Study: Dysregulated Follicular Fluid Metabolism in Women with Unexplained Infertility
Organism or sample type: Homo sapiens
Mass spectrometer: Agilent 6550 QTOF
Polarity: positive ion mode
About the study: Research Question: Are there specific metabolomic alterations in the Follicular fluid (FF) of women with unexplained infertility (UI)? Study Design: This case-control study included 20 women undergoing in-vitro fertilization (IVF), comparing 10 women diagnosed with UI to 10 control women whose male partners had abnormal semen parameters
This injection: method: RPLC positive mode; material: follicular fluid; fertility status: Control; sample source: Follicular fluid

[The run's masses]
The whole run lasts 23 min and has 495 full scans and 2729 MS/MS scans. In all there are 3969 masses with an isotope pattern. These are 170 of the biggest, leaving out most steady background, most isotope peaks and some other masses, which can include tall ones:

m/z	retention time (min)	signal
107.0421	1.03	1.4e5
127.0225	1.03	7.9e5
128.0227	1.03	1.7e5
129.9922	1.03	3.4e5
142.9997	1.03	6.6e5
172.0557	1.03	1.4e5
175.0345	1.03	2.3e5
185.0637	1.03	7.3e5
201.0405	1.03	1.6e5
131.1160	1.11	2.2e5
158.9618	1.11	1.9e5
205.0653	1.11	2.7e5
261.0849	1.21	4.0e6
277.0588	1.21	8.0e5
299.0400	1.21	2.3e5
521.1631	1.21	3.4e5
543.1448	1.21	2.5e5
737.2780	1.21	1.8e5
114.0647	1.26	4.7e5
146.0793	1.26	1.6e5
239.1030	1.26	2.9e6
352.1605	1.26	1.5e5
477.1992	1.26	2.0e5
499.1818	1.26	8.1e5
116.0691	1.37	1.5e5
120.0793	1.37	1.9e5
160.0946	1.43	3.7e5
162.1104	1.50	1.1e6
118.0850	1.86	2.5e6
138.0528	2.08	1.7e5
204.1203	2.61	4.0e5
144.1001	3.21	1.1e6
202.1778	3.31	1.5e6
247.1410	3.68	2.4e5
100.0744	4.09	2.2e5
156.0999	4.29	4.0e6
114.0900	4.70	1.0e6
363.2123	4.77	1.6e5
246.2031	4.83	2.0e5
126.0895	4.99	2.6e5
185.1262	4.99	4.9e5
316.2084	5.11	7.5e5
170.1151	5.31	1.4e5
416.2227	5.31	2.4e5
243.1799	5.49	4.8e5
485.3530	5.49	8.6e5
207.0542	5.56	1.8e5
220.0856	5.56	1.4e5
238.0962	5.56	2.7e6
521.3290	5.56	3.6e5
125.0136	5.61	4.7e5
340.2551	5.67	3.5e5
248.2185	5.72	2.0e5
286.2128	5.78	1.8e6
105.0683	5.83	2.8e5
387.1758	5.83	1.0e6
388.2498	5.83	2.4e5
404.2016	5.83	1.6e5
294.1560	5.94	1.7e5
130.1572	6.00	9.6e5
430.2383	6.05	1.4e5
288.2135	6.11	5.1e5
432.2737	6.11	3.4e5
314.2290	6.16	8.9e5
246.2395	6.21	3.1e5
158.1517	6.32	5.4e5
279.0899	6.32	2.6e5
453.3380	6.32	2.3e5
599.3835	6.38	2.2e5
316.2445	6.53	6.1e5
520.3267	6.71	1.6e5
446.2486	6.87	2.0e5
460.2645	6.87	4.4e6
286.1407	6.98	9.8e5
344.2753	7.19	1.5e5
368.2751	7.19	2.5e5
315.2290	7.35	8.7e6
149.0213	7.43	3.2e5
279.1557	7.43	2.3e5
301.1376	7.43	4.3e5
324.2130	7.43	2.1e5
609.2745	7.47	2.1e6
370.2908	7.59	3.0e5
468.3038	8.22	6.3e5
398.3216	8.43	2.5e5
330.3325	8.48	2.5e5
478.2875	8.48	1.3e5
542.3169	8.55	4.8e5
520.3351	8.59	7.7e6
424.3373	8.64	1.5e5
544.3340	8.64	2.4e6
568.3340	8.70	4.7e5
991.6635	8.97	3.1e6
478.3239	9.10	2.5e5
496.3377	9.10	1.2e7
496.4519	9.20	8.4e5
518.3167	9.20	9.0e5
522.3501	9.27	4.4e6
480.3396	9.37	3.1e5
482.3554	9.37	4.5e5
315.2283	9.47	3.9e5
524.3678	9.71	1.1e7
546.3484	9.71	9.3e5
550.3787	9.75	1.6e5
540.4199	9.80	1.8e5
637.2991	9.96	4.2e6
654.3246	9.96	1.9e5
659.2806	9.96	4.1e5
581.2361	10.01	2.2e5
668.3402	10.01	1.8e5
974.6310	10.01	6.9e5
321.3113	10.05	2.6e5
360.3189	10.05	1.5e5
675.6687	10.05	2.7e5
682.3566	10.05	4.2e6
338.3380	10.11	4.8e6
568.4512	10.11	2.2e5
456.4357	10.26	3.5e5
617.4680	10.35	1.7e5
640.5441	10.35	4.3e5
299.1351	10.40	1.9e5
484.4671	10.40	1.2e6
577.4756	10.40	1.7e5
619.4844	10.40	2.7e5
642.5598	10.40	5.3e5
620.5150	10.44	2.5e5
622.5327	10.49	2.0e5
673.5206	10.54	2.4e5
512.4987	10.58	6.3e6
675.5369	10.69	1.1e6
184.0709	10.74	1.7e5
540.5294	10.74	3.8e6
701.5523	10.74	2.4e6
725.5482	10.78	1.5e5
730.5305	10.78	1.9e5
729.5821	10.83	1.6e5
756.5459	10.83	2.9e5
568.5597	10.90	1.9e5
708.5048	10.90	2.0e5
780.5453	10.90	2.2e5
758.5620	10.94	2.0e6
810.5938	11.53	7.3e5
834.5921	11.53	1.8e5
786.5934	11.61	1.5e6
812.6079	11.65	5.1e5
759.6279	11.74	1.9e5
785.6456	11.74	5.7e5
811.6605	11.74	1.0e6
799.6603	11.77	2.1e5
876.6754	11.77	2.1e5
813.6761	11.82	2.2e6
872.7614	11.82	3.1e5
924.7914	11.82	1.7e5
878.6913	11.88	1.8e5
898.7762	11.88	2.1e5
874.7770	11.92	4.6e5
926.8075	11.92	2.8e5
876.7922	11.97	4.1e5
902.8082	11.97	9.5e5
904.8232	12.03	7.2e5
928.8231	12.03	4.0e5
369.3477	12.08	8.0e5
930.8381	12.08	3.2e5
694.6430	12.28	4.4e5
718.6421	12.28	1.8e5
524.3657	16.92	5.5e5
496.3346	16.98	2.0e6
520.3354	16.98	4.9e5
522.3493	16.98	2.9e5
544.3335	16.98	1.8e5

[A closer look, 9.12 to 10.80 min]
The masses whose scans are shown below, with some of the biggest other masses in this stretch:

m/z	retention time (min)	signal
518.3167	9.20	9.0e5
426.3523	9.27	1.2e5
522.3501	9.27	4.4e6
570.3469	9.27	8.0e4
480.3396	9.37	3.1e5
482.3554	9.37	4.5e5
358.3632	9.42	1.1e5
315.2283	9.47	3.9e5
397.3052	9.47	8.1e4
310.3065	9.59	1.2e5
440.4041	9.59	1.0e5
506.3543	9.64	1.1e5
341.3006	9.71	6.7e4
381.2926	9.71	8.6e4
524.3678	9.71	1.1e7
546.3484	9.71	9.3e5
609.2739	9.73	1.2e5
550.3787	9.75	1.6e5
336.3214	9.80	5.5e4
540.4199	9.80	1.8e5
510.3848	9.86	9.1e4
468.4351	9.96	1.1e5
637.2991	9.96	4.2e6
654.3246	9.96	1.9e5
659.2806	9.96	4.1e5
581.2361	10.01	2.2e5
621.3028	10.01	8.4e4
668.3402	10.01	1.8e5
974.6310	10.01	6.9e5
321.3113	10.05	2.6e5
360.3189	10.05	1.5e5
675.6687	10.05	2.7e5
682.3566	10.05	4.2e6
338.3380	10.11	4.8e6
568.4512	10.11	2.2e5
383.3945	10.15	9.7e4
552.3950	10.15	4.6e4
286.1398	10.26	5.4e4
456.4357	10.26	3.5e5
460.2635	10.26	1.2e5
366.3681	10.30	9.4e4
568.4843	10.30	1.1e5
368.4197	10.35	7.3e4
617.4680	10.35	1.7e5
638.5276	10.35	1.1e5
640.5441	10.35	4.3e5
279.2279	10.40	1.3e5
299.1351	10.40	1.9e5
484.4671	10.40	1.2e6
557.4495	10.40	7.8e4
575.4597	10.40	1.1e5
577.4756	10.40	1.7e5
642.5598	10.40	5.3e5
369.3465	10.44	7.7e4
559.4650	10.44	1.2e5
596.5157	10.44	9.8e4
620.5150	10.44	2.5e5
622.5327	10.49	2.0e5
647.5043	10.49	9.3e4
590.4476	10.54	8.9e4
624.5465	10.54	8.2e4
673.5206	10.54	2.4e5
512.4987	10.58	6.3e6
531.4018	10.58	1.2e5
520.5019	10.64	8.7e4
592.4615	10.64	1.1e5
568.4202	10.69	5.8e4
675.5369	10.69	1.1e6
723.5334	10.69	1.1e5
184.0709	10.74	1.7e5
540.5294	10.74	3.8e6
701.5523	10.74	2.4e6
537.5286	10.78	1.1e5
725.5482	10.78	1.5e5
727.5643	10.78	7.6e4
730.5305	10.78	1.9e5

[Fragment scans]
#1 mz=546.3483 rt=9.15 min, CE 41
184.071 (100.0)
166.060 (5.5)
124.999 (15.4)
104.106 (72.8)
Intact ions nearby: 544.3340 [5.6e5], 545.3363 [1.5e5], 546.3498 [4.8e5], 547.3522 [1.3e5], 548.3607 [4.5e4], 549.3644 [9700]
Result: Fragment formulas: 184.071 C5H15NO4P+, 124.999 C2H6O4P+, 104.106 C5H14NO+. Likely formula C28H52NO7P ([M+H]+, ion C28H53NO7P+). Estimated probability 0.98. Class: Glycerophospholipids.

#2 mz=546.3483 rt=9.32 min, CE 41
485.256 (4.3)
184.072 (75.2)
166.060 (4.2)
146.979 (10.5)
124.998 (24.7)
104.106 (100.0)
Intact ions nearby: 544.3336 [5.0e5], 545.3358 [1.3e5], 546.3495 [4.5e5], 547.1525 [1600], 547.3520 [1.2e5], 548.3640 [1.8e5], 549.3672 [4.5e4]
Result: Probably LPC 18:0, C26H54NO7P, as [M+Na]+. Another ion of the same compound would help confirm this. Estimated probability 0.84.

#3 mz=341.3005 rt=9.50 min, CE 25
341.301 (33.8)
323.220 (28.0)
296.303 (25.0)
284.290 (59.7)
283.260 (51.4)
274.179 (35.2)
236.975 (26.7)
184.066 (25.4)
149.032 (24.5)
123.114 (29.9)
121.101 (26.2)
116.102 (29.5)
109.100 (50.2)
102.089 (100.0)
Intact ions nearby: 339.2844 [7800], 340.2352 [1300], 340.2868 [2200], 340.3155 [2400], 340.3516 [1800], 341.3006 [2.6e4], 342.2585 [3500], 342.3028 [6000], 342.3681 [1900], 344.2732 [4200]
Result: Low-mass fragments fit 121.101 C9H13+, 109.100 C8H13+.

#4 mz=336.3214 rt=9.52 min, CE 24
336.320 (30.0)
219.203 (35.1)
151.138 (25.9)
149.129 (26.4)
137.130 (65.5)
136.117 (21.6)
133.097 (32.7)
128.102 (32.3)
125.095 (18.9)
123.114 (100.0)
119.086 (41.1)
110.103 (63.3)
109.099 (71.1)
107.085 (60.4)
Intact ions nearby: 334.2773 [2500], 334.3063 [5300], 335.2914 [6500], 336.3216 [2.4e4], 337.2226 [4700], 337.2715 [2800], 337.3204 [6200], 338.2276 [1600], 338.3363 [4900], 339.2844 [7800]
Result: Low-mass fragments fit 125.095 C8H13O+, 109.099 C8H13+, 107.085 C8H11+.

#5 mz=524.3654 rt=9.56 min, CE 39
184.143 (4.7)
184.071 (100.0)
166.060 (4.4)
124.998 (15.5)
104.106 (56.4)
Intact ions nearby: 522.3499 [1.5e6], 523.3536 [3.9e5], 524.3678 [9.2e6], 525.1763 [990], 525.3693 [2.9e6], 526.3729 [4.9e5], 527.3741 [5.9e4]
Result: This mass peaks at the same time as that of scan 2, and the two masses fit one molecule, C26H54NO7P, as [M+Na]+ there and [M+H]+ here. Assigned ions: 184.071 C5H15NO4P+, 124.998 C2H6O4P+, 104.106 C5H14NO+. [M+H]+ of LPC 18:0, C26H54NO7P (rule-based lipid annotation). Branching and the place of the chain on the backbone are not determined.

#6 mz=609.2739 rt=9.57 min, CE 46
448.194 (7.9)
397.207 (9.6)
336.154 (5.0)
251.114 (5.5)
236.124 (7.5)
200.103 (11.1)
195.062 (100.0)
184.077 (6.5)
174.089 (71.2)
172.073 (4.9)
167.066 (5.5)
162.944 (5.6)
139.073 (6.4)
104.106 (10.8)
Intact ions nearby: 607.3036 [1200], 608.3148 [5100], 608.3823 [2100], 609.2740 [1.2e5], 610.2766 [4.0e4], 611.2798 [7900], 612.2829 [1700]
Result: Assigned product ions: 174.089 C11H12NO+, 104.106 C5H14NO+. The ion is C33H41N2O9+.

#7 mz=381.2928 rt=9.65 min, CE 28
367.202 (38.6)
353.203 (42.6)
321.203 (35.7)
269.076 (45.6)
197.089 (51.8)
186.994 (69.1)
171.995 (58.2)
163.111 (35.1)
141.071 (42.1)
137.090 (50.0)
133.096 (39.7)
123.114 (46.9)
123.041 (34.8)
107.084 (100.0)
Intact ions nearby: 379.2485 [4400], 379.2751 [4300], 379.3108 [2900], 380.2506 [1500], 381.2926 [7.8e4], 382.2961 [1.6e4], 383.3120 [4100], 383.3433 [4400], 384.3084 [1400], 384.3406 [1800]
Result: Low-mass fragments fit 163.111 C11H15O+, 133.096 C5H13N2O2+, 107.084 C8H11+.

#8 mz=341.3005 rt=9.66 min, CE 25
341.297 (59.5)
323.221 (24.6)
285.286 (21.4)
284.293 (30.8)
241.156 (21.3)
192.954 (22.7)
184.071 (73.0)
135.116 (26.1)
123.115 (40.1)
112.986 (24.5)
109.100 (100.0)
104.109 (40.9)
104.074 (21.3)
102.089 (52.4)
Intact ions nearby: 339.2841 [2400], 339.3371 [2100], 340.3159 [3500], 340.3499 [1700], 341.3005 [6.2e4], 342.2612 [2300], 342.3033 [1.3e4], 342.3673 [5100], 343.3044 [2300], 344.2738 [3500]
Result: Low-mass fragments fit 135.116 C10H15+, 123.115 C9H15+, 109.100 C8H13+.

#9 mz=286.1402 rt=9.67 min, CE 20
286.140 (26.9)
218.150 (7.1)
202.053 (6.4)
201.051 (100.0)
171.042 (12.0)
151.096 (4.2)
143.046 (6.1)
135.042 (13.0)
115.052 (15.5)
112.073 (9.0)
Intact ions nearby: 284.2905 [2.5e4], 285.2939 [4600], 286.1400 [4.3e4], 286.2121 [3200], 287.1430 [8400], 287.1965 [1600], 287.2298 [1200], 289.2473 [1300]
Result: The ion is C17H20NO3+. A better scan would help confirm this. Some main peaks are unassigned, so the spectrum may be mixed.

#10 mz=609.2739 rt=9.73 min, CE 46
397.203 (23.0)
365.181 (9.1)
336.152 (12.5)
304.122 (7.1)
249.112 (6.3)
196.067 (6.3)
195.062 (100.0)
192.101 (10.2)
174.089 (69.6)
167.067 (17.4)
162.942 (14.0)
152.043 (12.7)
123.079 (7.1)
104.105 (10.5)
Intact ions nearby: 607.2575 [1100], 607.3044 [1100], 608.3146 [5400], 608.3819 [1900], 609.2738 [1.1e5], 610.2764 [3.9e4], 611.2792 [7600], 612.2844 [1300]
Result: The ion is C33H41N2O9+. A better scan would help confirm this.

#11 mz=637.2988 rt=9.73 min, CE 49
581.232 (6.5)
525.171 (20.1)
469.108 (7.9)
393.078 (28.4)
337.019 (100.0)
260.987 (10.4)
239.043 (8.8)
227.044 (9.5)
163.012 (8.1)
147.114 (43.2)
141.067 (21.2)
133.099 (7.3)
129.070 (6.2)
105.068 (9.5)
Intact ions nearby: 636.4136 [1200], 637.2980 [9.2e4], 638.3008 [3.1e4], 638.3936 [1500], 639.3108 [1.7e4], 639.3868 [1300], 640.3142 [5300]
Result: Low-mass fragments fit 133.099 C10H13+, 129.070 C10H9+.

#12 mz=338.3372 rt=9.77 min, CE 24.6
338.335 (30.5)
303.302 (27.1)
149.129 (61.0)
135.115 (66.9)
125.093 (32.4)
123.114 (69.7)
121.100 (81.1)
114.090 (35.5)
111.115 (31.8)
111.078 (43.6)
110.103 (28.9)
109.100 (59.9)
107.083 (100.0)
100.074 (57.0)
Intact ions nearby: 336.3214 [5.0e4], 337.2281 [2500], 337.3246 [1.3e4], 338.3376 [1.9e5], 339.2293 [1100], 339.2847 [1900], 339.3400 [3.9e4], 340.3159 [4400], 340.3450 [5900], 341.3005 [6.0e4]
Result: The ion is C22H44NO+. A better scan would help confirm this. Some main peaks are unassigned, so the spectrum may be mixed.

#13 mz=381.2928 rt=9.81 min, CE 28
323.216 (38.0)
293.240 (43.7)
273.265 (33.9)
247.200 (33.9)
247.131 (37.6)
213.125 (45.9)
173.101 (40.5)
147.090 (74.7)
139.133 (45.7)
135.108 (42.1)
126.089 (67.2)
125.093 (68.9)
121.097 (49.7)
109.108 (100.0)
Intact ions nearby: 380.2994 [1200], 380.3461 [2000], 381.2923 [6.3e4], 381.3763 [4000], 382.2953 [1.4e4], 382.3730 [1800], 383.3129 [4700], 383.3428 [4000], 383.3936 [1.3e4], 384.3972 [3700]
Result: Low-mass fragments fit 173.101 C6H13N4O2+, 147.090 C9H11N2+.

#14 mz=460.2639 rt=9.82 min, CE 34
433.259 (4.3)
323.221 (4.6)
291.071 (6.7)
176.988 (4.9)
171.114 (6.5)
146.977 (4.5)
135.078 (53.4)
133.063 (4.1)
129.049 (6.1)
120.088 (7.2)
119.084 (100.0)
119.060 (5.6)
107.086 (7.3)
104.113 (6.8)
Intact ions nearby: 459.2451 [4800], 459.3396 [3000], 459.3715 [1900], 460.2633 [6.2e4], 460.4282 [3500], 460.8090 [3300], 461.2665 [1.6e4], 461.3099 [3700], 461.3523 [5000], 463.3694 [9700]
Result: Low-mass fragments fit 119.084 C9H11+, 119.060 C7H7N2+.

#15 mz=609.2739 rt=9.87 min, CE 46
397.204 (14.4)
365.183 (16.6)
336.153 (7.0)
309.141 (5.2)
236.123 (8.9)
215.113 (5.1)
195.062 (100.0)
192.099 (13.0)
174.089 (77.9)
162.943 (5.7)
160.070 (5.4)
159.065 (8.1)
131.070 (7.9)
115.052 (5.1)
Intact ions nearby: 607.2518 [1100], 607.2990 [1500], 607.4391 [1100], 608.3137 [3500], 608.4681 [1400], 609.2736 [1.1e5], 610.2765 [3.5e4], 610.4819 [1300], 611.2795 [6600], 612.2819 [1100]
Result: Assigned ions: 365.183 C22H25N2O3+, 192.099 C11H14NO2+, 159.065 C7H11O4+, 131.070 C6H11O3+. The ion is C33H41N2O9+.

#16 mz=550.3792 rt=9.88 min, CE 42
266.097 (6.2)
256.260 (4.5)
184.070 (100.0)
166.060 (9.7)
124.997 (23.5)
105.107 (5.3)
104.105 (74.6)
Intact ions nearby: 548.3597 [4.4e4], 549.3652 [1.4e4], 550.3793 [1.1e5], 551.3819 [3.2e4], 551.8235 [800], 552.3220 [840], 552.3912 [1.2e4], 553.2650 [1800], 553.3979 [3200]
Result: The ion is C28H57NO7P+. A better scan would help confirm this.

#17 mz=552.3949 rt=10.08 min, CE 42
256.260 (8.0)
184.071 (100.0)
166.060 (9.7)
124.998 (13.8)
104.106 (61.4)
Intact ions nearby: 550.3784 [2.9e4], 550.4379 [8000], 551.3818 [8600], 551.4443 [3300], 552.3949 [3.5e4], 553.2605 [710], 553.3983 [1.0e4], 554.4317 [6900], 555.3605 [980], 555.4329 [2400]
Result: Assigned product ions: 184.071 C5H15NO4P+, 104.106 C5H14NO+. Likely formula C28H58NO7P ([M+H]+, ion C28H59NO7P+). Estimated probability 0.95. Class: Glycerophospholipids.

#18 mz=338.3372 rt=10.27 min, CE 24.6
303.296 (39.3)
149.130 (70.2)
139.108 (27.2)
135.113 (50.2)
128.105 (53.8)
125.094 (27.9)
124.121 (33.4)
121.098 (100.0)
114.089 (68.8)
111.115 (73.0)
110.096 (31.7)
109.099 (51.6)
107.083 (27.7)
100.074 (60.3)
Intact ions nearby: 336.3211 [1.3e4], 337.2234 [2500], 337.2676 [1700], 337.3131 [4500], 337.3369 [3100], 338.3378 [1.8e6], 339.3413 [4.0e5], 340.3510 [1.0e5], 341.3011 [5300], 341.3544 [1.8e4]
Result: The ion is C22H44NO+. A better scan would help confirm this. Some main peaks are unassigned, so the spectrum may be mixed.

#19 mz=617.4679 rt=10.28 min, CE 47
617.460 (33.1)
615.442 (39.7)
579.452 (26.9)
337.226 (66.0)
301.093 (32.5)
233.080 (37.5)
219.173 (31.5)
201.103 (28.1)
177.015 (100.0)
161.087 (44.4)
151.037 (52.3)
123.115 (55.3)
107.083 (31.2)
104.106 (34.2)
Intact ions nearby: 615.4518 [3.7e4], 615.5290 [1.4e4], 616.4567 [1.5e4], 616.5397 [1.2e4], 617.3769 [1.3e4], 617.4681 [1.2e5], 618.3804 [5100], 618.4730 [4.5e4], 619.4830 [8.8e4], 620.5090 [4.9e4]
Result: Low-mass fragments fit 123.115 C9H15+, 104.106 C5H14NO+.

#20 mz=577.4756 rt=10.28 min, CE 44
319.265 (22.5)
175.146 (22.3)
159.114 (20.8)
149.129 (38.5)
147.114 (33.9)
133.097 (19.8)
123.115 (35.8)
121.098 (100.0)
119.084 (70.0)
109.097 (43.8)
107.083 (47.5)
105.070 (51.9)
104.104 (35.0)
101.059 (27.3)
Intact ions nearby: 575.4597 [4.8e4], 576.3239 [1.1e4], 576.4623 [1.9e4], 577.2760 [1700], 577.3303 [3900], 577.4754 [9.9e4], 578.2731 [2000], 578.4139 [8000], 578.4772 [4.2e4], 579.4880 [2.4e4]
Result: Low-mass fragments fit 119.084 C9H11+, 105.070 C8H9+.

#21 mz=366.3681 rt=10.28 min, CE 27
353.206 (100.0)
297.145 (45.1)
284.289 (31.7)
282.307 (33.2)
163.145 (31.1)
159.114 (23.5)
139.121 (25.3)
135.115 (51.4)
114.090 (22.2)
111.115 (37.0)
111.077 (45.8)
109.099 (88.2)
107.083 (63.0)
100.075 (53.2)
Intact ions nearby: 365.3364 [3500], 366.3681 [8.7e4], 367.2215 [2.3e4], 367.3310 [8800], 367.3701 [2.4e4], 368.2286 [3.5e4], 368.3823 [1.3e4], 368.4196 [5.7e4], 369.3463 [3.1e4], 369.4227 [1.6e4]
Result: Low-mass fragments fit 135.115 C10H15+, 111.115 C8H15+.

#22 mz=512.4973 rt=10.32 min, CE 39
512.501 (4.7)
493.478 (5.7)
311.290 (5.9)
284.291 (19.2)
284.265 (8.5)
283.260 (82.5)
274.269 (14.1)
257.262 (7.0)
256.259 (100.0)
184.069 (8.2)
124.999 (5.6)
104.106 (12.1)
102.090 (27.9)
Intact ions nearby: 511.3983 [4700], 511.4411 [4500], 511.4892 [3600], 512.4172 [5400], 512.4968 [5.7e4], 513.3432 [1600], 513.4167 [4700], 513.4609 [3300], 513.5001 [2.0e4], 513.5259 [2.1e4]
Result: The ion is C32H66NO3+. A better scan would help confirm this. Some main peaks are unassigned, so the spectrum may be mixed.

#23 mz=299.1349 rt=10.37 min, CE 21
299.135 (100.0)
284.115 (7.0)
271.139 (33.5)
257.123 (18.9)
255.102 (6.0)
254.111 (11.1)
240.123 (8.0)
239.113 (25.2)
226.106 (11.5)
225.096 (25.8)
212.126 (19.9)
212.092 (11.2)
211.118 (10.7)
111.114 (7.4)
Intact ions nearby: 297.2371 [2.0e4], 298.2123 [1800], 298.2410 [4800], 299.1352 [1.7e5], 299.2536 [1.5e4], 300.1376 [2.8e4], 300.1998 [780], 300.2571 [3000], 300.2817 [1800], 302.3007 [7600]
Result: Neutral losses: CO to 271.139, C2H2O to 257.123, C2H4O2 to 239.113. The ion is C17H19N2O3+. A better scan would help confirm this.

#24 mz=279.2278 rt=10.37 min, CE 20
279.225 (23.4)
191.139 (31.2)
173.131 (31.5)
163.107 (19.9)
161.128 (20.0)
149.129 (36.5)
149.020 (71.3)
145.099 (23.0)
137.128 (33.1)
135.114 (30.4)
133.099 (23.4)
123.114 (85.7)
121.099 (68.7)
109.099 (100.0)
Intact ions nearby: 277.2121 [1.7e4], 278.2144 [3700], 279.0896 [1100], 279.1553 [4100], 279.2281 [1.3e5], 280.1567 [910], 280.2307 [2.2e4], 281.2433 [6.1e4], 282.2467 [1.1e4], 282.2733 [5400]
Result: Not annotated.

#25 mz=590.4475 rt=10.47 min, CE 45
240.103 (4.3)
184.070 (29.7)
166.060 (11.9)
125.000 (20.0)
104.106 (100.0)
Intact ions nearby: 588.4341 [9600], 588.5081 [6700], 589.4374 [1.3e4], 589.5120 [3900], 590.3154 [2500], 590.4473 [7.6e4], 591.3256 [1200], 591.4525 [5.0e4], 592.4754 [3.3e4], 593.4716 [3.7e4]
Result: A weak lead: LPC O-24:2, C32H64NO6P, [M+H]+. Estimated probability 0.64.

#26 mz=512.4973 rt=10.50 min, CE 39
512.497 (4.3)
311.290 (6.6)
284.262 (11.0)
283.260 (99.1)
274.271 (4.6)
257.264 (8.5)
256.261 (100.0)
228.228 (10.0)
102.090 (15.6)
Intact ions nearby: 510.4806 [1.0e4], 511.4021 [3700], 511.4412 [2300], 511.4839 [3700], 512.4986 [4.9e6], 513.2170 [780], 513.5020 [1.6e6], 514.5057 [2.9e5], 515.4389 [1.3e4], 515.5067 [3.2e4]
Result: Assigned product ions: 311.290 C20H39O2+, 283.260 C18H35O2+, 274.271 C16H36NO2+, 256.261 C16H34NO+, 102.090 C5H12NO+. The ion is C32H66NO3+. Estimated probability 0.94. Class: Fatty Acyls.

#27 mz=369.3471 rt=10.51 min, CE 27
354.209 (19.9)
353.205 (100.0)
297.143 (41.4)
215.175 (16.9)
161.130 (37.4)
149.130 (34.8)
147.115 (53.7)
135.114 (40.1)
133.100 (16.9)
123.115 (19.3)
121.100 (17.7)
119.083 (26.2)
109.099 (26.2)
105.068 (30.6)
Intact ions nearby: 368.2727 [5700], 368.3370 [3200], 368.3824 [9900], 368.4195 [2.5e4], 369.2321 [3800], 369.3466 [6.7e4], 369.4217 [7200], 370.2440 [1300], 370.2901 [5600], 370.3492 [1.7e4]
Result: The ion is C27H45+. A better scan would help confirm this.

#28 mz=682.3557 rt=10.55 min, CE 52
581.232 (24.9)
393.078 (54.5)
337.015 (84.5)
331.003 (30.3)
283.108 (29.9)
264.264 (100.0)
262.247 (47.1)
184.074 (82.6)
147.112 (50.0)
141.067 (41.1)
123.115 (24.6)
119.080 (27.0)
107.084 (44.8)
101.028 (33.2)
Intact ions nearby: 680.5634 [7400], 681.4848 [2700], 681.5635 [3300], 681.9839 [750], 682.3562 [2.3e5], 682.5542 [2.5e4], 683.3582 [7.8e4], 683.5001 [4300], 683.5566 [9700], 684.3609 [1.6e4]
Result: Low-mass fragments fit 123.115 C9H15+, 119.080 C4H11N2O2+, 107.084 C8H11+.

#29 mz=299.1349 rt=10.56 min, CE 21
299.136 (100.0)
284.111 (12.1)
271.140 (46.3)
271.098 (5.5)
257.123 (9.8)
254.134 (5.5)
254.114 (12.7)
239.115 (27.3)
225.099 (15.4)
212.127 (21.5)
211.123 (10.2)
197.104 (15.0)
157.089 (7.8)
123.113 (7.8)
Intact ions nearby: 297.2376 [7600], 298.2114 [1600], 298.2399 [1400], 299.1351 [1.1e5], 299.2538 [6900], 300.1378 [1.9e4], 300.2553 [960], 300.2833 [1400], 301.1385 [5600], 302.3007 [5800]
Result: Neutral losses: CO to 271.140, C2H2O to 257.123, CH3NO to 254.114, C2H4O2 to 239.115. Tentative composition C15H20N2NaO3+. Estimated probability 0.52.

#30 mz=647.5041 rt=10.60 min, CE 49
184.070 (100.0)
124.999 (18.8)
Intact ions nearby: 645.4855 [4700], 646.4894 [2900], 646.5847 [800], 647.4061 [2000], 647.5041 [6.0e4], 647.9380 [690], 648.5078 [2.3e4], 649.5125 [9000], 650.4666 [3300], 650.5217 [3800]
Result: Tentative composition C35H72N2O6P+. A better scan would help confirm this.

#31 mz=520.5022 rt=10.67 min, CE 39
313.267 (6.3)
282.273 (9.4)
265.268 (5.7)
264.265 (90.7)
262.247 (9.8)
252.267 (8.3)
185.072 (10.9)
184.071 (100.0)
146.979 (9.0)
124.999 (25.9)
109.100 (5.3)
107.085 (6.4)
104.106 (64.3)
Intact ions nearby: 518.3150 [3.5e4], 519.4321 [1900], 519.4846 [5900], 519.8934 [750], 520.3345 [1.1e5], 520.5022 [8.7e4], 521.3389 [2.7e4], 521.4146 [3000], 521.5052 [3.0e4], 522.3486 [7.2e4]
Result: Low-mass fragments fit 109.100 C8H13+, 107.085 C8H11+, 104.106 C5H14NO+. The spectrum may be mixed.

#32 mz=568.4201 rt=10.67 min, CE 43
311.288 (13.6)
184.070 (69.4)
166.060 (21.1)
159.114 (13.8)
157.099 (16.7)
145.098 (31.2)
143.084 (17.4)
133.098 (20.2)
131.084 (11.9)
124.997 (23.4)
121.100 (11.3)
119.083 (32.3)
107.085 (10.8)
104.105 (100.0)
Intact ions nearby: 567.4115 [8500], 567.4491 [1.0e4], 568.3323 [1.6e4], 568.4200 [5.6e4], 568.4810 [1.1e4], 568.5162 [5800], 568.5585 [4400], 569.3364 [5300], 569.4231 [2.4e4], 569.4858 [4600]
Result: Low-mass fragments fit 143.084 C11H11+, 131.084 C10H11+, 121.100 C9H13+, 107.085 C8H11+, 104.105 C5H14NO+.

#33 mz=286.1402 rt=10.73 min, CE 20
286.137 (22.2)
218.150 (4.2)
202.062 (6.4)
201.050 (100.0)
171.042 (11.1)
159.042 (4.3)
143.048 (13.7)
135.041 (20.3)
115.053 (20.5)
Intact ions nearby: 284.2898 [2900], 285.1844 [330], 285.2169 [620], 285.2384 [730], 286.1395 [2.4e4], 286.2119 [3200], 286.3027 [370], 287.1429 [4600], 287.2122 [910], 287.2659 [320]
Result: The ion is C17H20NO3+. A better scan would help confirm this. Some main peaks are unassigned, so the spectrum may be mixed.

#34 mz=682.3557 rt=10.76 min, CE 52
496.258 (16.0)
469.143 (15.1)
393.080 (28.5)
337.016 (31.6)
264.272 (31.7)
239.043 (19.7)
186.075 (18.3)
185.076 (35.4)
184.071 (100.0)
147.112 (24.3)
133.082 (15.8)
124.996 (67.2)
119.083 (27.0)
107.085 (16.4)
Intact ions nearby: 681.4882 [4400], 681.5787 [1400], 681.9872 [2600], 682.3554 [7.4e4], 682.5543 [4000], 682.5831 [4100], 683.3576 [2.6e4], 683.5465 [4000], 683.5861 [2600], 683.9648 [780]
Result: Low-mass fragments fit 147.112 C6H15N2O2+, 107.085 C8H11+.

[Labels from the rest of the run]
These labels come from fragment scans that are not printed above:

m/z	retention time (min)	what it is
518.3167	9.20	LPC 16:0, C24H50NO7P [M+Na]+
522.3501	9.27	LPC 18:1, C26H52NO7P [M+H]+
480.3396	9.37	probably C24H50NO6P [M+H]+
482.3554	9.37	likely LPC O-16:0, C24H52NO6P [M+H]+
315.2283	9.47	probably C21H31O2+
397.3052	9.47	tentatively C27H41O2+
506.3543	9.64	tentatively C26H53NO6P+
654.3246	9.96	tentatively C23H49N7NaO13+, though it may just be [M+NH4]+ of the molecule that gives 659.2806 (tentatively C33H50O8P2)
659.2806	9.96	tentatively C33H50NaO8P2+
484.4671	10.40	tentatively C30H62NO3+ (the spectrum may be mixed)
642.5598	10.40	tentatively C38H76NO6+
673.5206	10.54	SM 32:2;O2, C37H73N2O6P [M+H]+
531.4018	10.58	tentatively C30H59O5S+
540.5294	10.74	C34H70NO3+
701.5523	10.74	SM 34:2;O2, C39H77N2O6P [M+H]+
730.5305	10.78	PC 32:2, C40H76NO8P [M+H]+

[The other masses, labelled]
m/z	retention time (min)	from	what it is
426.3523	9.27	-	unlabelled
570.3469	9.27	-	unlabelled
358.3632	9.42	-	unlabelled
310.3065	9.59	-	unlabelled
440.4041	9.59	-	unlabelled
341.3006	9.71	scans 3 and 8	unlabelled
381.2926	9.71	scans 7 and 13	unlabelled
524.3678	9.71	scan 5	LPC 18:0, C26H54NO7P [M+H]+
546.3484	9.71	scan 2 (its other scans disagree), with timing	probably [M+Na]+ of the molecule that gives 524.3678 (LPC 18:0)
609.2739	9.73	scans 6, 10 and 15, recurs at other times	probably C33H41N2O9+ (perhaps background, or a peak's tail)
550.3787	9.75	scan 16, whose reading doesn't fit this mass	unlabelled
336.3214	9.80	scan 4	unlabelled
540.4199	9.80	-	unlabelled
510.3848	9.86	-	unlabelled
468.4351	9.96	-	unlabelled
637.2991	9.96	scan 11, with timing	probably [M+H]+ of the molecule that gives 659.2806 (tentatively C33H50O8P2)
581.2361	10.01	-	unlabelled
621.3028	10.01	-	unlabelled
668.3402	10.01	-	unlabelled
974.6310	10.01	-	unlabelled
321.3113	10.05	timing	probably [M+H-NH3]+ of the molecule that gives 338.3380 (C22H43NO)
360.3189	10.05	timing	probably [M+Na]+ of the molecule that gives 338.3380 (C22H43NO)
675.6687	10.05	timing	probably [2M+H]+ of the molecule that gives 338.3380 (C22H43NO)
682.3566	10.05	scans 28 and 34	unlabelled
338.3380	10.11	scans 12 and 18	probably C22H44NO+ (the spectrum may be mixed), which with 360.3189, 675.6687 and 321.3113 fits [M+H]+ of C22H43NO
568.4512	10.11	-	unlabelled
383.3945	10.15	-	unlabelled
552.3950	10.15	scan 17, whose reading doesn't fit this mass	unlabelled
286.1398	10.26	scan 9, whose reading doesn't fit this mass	unlabelled
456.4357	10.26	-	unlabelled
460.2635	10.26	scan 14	unlabelled
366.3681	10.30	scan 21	unlabelled
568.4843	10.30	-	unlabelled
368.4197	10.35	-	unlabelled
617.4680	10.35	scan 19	unlabelled
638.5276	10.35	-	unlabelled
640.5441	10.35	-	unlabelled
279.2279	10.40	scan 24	unlabelled
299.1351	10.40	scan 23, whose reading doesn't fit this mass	unlabelled
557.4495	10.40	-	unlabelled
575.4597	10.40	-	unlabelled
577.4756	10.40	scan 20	unlabelled
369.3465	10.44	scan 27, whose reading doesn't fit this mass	unlabelled
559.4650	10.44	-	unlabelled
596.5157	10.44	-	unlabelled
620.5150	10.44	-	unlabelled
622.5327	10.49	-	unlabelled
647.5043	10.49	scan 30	tentatively C35H72N2O6P+
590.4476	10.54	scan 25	tentatively LPC O-24:2, C32H64NO6P [M+H]+
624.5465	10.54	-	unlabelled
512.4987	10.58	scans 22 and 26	probably C32H66NO3+ (the spectrum may be mixed)
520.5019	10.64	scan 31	unlabelled
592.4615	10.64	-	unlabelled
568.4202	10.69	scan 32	unlabelled
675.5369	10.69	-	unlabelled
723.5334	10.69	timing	probably [M+Na]+ of the molecule that gives 701.5523 (SM 34:2;O2)
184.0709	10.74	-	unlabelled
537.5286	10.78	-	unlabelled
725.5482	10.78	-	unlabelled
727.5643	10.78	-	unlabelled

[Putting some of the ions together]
- At 9.71 min, 2 masses probably come from one molecule, LPC 18:0 (C26H54NO7P): 524.3678 [M+H]+ and 546.3484 [M+Na]+.
- At 9.96 min, 2 masses probably come from one molecule, C33H50O8P2: 659.2806 [M+Na]+ and 637.2991 [M+H]+.
- At 10.11 min, 4 masses probably come from one molecule, C22H43NO: 338.3380 [M+H]+, 360.3189 [M+Na]+, 675.6687 [2M+H]+ and 321.3113 [M+H-NH3]+.
- At 10.74 min, 2 masses probably come from one molecule, SM 34:2;O2 (C39H77N2O6P): 701.5523 [M+H]+ and 723.5334 [M+Na]+.